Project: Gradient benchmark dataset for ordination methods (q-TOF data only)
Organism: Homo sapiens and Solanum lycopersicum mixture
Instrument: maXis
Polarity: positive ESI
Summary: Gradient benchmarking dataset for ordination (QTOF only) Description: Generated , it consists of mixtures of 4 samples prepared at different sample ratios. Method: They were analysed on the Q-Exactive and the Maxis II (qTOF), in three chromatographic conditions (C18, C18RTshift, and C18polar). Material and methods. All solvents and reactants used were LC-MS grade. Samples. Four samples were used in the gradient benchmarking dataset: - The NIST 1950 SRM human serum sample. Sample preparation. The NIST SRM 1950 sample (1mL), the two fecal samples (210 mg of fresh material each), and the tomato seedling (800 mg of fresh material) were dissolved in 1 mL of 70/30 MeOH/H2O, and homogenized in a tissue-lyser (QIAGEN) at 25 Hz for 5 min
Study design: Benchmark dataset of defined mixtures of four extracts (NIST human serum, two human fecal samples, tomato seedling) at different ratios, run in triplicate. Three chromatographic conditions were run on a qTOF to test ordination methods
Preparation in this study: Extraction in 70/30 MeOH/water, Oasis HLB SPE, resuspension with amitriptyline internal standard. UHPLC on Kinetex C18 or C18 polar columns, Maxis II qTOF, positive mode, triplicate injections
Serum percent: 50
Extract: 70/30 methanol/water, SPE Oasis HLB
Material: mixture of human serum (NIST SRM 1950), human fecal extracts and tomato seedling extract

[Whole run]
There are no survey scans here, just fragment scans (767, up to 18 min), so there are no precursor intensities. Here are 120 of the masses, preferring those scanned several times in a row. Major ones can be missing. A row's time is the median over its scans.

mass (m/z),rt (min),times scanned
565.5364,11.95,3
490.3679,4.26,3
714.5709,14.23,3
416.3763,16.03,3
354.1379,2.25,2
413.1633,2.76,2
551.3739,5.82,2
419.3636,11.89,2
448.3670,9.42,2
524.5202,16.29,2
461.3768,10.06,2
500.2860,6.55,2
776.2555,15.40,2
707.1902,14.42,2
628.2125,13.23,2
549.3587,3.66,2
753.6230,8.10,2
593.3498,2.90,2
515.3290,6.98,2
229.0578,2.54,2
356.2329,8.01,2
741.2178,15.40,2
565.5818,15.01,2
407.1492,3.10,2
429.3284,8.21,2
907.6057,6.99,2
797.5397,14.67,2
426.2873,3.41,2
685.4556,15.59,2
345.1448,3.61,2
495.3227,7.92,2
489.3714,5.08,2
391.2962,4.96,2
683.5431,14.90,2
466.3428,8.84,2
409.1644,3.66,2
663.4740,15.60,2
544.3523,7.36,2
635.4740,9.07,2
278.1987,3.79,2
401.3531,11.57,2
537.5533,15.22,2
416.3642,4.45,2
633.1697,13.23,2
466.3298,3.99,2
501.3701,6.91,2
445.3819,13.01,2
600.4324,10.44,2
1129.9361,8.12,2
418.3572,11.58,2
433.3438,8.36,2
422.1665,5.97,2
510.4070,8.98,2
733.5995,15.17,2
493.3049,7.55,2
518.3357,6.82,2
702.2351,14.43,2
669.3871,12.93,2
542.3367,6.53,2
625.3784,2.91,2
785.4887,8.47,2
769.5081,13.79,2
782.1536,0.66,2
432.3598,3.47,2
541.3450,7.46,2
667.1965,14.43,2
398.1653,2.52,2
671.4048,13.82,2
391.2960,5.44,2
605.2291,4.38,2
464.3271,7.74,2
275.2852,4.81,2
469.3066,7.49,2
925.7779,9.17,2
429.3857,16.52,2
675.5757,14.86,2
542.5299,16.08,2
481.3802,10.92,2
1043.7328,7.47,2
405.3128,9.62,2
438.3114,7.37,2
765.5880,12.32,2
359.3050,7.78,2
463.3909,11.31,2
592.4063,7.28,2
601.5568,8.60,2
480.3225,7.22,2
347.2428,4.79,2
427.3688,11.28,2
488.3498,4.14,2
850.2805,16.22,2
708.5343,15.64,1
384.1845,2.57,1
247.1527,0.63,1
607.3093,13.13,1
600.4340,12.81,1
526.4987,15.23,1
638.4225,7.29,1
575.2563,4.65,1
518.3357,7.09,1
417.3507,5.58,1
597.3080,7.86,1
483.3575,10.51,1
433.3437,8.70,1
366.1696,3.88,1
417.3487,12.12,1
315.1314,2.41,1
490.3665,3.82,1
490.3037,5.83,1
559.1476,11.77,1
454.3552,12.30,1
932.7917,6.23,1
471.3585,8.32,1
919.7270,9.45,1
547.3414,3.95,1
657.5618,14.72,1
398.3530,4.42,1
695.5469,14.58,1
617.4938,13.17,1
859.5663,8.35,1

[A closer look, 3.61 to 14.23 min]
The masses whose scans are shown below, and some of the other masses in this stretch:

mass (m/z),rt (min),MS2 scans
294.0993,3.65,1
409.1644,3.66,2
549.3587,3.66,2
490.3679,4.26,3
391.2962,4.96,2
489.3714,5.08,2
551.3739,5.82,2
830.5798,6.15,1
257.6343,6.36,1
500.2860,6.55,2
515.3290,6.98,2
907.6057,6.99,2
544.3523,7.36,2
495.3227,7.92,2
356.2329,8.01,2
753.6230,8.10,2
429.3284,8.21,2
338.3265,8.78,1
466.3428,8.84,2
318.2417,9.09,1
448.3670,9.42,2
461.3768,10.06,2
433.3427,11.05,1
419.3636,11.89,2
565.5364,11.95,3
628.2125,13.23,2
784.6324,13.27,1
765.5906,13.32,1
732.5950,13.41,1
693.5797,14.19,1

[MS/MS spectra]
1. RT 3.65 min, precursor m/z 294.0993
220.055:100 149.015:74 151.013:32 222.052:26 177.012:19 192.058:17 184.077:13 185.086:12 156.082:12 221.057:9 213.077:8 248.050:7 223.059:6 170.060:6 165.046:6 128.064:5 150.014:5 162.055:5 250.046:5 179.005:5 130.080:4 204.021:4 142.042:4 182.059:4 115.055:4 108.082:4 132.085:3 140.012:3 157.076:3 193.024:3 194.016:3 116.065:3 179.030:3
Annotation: Ion formula probably C14H17ClN3O2+.
Annotated peaks: m/z 149.015 C9H6Cl+; m/z 156.082 C11H10N+; m/z 162.055 C9H8NO2+; m/z 170.060 C11H8NO+; m/z 184.077 C12H10NO+; m/z 185.086 C9H14ClN2+; m/z 192.058 C11H11ClN+; m/z 204.021 C11H7ClNO+; m/z 213.077 C10H14ClN2O+; m/z 248.050 C13H11ClNO2+

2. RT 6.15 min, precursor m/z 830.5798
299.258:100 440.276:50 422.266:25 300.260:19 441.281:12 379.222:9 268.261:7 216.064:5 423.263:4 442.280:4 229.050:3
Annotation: Ion formula probably C45H85NO10P+.
Annotated peaks: m/z 268.261 C17H34NO+; m/z 299.258 C18H35O3+

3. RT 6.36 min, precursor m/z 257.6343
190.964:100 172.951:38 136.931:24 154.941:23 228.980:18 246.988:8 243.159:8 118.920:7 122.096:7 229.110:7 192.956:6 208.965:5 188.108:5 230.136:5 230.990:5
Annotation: Reads as inorganic or metal-containing ion.

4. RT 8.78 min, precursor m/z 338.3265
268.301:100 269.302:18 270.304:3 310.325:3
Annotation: Ion formula probably C19H40N5+.

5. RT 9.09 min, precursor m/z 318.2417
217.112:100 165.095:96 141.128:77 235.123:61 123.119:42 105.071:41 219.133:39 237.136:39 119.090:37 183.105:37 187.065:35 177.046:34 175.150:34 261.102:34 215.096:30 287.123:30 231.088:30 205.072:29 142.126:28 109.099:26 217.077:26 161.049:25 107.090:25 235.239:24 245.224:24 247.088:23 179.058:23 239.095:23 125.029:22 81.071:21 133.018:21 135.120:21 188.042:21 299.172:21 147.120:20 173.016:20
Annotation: Ion formula probably C20H32NO2+. Some main peaks are unassigned, so the spectrum may be mixed.

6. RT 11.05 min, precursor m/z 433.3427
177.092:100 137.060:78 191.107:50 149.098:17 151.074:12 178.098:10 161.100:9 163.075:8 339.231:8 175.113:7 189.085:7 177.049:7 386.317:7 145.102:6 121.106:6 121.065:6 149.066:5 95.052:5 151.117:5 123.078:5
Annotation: Ion formula probably C29H46NaO+. Another ion of the same compound would help confirm this. Some main peaks are unassigned, so the spectrum may be mixed.

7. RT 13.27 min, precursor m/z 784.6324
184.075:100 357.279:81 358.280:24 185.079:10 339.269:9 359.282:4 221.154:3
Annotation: Ion formula probably C45H87NO7P+.
Annotated peaks: m/z 357.279 C24H37O2+

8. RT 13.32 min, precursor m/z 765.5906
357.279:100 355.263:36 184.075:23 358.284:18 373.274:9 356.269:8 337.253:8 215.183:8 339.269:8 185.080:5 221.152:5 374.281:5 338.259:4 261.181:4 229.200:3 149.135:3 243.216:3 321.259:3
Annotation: Probably SM 39:4;O3, C44H83N2O7P, as [M+H-H2O]+. This scan alone may not settle the call.
Annotated peaks: m/z 184.075 C12H10NO+; m/z 221.152 C14H21O2+

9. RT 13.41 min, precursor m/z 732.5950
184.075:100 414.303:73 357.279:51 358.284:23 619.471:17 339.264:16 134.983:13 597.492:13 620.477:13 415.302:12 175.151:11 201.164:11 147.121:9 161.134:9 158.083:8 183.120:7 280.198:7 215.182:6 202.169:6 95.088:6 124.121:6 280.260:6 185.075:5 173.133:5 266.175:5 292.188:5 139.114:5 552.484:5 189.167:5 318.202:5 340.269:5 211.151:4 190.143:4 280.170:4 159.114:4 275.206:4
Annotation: Tentatively the lipid PC O-33:1 (C41H82NO7P, [M+H]+). This scan alone may not settle the call.
Annotated peaks: m/z 134.983 C3H4O4P+; m/z 158.083 C7H12NO3+; m/z 161.134 C12H17+; m/z 173.133 C13H17+; m/z 190.143 C9H20NO3+; m/z 201.164 C15H21+; m/z 266.175 C15H24NO3+; m/z 357.279 C24H37O2+; m/z 597.492 C32H70O7P+; m/z 619.471 C34H68O7P+

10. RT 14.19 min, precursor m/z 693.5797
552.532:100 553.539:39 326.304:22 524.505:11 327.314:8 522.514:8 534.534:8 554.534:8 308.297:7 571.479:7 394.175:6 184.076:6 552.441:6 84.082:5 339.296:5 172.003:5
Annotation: Reads as inorganic or metal-containing ion.

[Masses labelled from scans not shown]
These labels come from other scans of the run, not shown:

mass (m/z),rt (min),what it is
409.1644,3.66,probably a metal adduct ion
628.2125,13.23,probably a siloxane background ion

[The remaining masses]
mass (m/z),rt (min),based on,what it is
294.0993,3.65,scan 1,tentatively C14H17ClN3O2+
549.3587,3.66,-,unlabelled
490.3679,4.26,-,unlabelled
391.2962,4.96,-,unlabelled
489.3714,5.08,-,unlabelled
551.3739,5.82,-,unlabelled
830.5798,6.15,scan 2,tentatively C45H85NO10P+
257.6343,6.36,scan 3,probably an inorganic or metal-containing ion
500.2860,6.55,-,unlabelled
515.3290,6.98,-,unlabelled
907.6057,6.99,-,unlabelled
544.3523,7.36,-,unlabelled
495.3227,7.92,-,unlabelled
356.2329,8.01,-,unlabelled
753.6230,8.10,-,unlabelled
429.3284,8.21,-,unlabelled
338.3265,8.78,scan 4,tentatively C19H40N5+
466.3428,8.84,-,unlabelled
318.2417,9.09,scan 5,tentatively C20H32NO2+ (the spectrum may be mixed)
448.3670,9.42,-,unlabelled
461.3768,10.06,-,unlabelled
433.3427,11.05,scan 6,tentatively C29H46NaO+ (the spectrum may be mixed)
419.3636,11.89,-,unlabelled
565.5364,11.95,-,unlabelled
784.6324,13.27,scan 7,tentatively C45H87NO7P+
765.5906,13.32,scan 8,"likely SM 39:4;O3, C44H83N2O7P [M+H-H2O]+"
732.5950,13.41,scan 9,"tentatively PC O-33:1, C41H82NO7P [M+H]+"
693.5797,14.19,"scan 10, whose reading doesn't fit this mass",unlabelled